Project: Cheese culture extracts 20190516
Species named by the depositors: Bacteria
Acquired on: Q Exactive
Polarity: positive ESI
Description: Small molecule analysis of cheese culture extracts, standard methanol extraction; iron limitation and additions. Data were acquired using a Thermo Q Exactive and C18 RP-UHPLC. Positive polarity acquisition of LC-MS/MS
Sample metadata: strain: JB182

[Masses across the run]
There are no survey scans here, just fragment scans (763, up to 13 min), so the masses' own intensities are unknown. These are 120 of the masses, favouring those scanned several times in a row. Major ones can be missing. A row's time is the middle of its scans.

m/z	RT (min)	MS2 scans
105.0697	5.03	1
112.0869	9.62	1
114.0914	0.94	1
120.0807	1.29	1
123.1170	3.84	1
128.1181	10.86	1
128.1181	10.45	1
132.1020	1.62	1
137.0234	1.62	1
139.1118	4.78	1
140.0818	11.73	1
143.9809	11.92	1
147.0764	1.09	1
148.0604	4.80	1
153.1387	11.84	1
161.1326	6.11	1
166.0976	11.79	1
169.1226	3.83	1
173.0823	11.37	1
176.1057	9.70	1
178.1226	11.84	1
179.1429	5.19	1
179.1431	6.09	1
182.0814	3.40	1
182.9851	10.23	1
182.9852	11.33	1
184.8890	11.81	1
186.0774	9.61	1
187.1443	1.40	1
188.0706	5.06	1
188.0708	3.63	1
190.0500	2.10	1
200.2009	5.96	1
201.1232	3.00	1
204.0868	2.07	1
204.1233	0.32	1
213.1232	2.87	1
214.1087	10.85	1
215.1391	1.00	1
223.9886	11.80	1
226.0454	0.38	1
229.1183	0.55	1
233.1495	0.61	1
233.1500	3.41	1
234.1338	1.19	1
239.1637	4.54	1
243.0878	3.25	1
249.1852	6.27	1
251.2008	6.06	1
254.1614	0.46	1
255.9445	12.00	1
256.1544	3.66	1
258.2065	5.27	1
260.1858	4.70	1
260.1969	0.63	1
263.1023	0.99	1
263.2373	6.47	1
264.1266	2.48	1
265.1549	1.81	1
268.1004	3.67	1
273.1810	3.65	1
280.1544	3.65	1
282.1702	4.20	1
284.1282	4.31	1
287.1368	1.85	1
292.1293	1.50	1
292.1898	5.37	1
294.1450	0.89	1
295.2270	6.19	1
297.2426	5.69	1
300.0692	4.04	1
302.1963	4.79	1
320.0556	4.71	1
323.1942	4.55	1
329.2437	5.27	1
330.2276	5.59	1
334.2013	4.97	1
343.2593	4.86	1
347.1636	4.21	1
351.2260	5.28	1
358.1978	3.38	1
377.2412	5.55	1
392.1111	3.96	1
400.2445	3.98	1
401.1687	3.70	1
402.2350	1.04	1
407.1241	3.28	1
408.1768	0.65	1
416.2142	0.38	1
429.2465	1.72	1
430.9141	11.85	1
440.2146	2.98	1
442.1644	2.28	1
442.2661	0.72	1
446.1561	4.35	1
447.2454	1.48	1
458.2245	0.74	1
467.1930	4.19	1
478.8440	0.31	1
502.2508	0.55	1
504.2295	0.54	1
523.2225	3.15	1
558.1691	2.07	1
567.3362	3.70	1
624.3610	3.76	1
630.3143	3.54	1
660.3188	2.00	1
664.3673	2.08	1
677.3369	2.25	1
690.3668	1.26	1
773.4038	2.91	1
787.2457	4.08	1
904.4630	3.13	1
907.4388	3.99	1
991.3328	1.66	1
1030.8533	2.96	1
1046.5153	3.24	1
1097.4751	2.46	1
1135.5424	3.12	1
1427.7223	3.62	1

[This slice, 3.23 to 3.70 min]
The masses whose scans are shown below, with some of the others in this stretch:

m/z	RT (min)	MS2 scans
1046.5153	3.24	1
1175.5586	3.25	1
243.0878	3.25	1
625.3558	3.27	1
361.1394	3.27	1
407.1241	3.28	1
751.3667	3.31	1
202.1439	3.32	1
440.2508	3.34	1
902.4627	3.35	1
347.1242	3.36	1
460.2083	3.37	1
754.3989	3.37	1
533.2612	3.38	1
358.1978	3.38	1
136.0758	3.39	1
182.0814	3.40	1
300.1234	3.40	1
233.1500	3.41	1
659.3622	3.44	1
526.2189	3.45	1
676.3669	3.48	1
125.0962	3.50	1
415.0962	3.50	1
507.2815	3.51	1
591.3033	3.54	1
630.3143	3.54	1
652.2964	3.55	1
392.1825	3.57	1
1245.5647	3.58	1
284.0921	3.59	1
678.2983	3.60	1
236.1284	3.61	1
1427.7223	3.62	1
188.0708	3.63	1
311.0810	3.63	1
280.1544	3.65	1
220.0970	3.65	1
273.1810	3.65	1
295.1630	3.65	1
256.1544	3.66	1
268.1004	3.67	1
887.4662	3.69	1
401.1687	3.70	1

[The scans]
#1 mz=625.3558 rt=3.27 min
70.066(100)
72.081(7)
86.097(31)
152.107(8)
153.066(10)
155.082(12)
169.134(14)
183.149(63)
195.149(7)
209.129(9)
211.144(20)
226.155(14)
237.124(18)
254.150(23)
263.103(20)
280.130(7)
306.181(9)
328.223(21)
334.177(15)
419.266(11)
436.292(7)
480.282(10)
C29H49N6O9+; most likely C29H48N6O9 as [M+H]+. No structure assigned. Estimated probability 0.92.

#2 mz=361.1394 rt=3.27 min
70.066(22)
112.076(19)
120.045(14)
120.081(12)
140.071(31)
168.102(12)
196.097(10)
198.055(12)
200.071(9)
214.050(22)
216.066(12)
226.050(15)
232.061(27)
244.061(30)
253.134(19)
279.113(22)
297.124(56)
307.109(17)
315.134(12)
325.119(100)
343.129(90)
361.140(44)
Ion formula C18H21N2O6+; adduct and structure open. Estimated probability 0.99.

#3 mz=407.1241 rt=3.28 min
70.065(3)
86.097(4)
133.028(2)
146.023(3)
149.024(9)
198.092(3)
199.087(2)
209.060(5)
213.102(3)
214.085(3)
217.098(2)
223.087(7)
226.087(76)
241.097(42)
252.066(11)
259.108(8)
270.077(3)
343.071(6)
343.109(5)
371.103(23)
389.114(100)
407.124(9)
Ion formula C22H19N2O6+; adduct and structure open. Estimated probability 1.00.

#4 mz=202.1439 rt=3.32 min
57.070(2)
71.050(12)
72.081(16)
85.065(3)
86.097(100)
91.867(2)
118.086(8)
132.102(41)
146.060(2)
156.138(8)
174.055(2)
C10H20NO3+; most likely C10H19NO3 as [M+H]+. No structure assigned. Estimated probability 0.97.

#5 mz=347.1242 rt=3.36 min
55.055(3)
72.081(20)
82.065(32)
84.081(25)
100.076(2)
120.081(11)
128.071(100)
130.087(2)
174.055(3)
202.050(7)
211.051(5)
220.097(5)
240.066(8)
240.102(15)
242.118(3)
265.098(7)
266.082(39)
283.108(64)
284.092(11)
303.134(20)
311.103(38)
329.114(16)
C17H19N2O6+; most likely C17H18N2O6 as [M+H]+. No structure assigned. Estimated probability 0.71.

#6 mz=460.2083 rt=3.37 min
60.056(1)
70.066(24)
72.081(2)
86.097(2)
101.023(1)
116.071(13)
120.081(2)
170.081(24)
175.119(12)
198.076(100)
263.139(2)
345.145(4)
C23H30N3O7+; most likely C23H29N3O7 as [M+H]+. No structure assigned. Estimated probability 1.00. Likely class: Polypeptides.
Ranked candidates for C23H29N3O7 [M+H]+:
  O=C(O)CCC(=O)N1CCCC1C(=O)NC(Cc1ccccc1)C(=O)N1CCCC1C(=O)O (in silico) (19%)
  other (81%)

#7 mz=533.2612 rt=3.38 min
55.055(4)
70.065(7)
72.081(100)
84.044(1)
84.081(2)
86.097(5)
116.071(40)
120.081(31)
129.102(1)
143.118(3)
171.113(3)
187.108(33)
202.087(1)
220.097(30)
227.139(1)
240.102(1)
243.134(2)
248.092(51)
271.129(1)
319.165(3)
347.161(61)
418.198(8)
C26H37N4O8+; most likely C26H36N4O8 as [M+H]+. No structure assigned. Estimated probability 1.00. Likely class: Polypeptides.
Ranked candidates for C26H36N4O8 [M+H]+:
  CC(NC(=O)C(NC(=O)C(Cc1ccccc1)NC(=O)CCC(=O)O)C(C)C)C(=O)N1CCCC1C(=O)O (in silico) (21%)
  other (79%)

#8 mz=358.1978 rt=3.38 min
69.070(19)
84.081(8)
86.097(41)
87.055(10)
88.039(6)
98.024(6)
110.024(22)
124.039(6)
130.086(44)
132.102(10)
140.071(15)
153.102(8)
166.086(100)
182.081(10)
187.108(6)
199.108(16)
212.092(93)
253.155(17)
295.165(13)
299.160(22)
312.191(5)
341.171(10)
C16H28N3O6+; most likely C16H27N3O6 as [M+H]+. No structure assigned. Estimated probability 0.96. Likely class: Carboxylic acids and derivatives.

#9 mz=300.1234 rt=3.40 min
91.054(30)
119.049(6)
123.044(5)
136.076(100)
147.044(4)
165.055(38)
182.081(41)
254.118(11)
C17H18NO4+; most likely C17H17NO4 as [M+H]+. No structure assigned. Estimated probability 0.99.

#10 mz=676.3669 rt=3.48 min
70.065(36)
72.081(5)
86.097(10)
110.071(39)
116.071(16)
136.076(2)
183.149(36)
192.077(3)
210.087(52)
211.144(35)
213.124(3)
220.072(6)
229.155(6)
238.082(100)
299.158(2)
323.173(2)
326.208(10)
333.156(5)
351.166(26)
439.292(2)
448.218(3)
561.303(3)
Ion formula C32H50N7O9+; adduct and structure open. Estimated probability 0.99.

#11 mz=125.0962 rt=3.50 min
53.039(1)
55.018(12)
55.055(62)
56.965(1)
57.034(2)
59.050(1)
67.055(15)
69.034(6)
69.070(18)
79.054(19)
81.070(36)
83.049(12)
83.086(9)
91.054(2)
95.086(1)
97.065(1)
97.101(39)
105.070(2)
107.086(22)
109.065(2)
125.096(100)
Ion formula C8H13O+; adduct and structure open. Estimated probability 1.00.

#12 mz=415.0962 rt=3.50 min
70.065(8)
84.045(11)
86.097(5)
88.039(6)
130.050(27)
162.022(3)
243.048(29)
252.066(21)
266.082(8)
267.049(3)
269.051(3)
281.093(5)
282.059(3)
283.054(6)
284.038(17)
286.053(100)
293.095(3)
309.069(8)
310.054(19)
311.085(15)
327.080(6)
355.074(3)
Ion C20H19N2O6S+; neutral C20H18N2O6S, RDBE 13; structure open.

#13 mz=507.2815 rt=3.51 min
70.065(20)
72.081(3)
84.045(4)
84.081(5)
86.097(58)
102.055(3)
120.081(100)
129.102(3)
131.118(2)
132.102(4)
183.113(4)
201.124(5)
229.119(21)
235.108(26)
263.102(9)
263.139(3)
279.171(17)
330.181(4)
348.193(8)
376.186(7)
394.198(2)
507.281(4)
C25H39N4O7+; most likely C25H38N4O7 as [M+H]+. No structure assigned. Estimated probability 0.99.

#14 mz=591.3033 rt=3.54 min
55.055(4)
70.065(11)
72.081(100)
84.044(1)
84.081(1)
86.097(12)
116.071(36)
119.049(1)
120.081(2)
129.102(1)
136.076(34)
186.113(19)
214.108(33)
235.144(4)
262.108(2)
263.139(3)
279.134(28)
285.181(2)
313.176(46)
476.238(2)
Ion formula C29H43N4O9+; adduct and structure open. Estimated probability 0.99. Likely class: Carboxylic acids and derivatives.

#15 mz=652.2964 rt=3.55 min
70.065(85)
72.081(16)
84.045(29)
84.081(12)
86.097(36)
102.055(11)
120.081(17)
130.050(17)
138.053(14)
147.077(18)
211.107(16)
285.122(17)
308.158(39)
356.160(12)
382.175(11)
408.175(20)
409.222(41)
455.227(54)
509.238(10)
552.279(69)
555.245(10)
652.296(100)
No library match. No formula scored well. By mass alone: 147.077 C5H11N2O3+, 120.081 C8H10N+, 86.097 C5H12N+, 84.045 C4H6NO+, 70.065 C4H8N+. Often a marker: 120.081 (phenylalanine immonium), 86.097 (leucine or isoleucine immonium), 84.045 (glutamate or glutamine fragment); isomers are possible.

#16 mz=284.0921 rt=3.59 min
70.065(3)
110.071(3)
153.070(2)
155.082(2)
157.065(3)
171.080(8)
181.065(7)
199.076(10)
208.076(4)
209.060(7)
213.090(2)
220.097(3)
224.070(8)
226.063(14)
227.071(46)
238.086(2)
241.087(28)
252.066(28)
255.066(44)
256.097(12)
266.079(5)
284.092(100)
Ion formula C16H14NO4+; adduct and structure open. Estimated probability 0.99.

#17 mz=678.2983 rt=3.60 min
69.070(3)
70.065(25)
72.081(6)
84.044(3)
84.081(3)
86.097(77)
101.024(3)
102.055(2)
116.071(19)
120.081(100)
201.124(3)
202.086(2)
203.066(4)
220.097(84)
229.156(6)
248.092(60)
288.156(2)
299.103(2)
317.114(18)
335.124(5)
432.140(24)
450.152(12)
Best ion formula, uncertain: C29H45N5NaO12+. Another ion of the same compound would help confirm this. Estimated probability 0.51.

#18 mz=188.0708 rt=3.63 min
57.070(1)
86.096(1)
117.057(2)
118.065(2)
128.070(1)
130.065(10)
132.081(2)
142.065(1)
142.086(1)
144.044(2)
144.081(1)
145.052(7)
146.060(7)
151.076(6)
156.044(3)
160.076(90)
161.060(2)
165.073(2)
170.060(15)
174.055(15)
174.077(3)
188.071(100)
Ion formula C11H10NO2+; adduct and structure open. Estimated probability 0.99.

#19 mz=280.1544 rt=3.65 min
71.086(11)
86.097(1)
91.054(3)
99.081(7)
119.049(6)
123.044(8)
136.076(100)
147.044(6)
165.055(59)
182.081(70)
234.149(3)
Level 2: C15H21NO4 | [M+H]+ | CCCCCC(=O)NC(Cc1ccc(O)cc1)C(=O)O

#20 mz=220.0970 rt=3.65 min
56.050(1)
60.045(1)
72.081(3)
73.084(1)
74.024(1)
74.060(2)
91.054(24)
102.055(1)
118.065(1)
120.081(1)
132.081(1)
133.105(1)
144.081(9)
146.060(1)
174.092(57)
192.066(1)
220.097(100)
Ion formula C12H14NO3+; adduct and structure open. Estimated probability 1.00.

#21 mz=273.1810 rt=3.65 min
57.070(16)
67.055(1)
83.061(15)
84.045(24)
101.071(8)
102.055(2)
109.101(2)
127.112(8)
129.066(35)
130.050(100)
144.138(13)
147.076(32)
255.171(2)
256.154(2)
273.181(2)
Level 2: C13H24N2O4 | [M+H]+ | CCCCCCCC(=O)NC(CCC(N)=O)C(=O)O

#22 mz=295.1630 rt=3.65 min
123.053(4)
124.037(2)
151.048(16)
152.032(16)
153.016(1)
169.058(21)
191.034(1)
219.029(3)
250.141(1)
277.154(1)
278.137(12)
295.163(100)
Comes out with scan 21, and together they fit one molecule, C13H24N2O4, as [M+H]+ there and [M+Na]+ here. That would make the ion C13H24N2NaO4+.

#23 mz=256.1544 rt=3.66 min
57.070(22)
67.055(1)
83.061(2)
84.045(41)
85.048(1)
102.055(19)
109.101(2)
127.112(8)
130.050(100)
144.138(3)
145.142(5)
Ion formula C13H22NO4+; adduct and structure open. Estimated probability 1.00. Likely class: Carboxylic acids and derivatives.

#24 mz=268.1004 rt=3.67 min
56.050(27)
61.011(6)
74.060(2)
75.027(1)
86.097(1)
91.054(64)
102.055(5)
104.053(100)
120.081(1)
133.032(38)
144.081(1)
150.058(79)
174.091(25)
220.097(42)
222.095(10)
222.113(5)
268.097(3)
C13H17NO3S, [M+H]+, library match (level 2). SMILES CSCCC(NC(=O)Cc1ccccc1)C(=O)O

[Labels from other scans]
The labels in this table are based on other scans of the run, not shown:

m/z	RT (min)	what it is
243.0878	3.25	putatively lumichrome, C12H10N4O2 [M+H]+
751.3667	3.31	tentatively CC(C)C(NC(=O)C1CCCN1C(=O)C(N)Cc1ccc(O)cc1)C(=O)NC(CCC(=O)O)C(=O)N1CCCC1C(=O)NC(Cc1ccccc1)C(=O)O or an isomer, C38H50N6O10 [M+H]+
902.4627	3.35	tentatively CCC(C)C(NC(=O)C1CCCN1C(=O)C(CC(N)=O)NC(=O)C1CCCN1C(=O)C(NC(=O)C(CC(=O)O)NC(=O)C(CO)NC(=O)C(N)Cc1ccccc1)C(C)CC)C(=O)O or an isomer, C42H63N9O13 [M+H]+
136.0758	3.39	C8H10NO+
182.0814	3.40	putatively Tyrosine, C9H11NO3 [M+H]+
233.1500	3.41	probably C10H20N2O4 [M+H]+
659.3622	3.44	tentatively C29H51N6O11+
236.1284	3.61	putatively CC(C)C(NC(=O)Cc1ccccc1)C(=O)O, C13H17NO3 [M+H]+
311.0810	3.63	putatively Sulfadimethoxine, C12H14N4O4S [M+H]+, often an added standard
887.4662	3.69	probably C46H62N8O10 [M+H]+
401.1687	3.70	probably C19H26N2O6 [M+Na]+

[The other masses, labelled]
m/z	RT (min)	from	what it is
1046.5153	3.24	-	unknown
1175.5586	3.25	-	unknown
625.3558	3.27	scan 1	probably C29H48N6O9 [M+H]+
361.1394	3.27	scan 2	C18H21N2O6+
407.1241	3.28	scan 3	C22H19N2O6+
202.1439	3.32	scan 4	probably C10H19NO3 [M+H]+
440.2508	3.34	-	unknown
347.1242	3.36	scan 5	probably C17H18N2O6 [M+H]+
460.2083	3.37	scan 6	probably C23H29N3O7 [M+H]+
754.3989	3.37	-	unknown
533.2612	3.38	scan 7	probably C26H36N4O8 [M+H]+
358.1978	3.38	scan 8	probably C16H27N3O6 [M+H]+
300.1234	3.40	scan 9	probably C17H17NO4 [M+H]+
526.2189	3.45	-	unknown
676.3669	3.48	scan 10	C32H50N7O9+
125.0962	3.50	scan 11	C8H13O+
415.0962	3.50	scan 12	C20H19N2O6S+
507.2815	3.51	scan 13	probably C25H38N4O7 [M+H]+
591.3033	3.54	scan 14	C29H43N4O9+
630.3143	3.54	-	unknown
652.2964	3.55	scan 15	unknown
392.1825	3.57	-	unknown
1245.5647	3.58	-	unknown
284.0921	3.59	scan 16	C16H14NO4+
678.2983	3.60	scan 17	tentatively C29H45N5NaO12+
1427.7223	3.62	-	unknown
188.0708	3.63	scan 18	C11H10NO2+
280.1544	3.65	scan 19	putatively CCCCCC(=O)NC(Cc1ccc(O)cc1)C(=O)O, C15H21NO4 [M+H]+
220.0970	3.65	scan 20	C12H14NO3+
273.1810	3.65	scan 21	putatively CCCCCCCC(=O)NC(CCC(N)=O)C(=O)O, C13H24N2O4 [M+H]+
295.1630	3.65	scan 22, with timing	probably [M+Na]+ of the molecule that gives 273.1810 (putatively CCCCCCCC(=O)NC(CCC(N)=O)C(=O)O)
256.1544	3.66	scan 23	C13H22NO4+
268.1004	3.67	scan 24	putatively CSCCC(NC(=O)Cc1ccccc1)C(=O)O, C13H17NO3S [M+H]+

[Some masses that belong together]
- At 3.65 min, 2 masses probably come from one molecule, putatively CCCCCCCC(=O)NC(CCC(N)=O)C(=O)O (C13H24N2O4): 273.1810 [M+H]+ and 295.1630 [M+Na]+.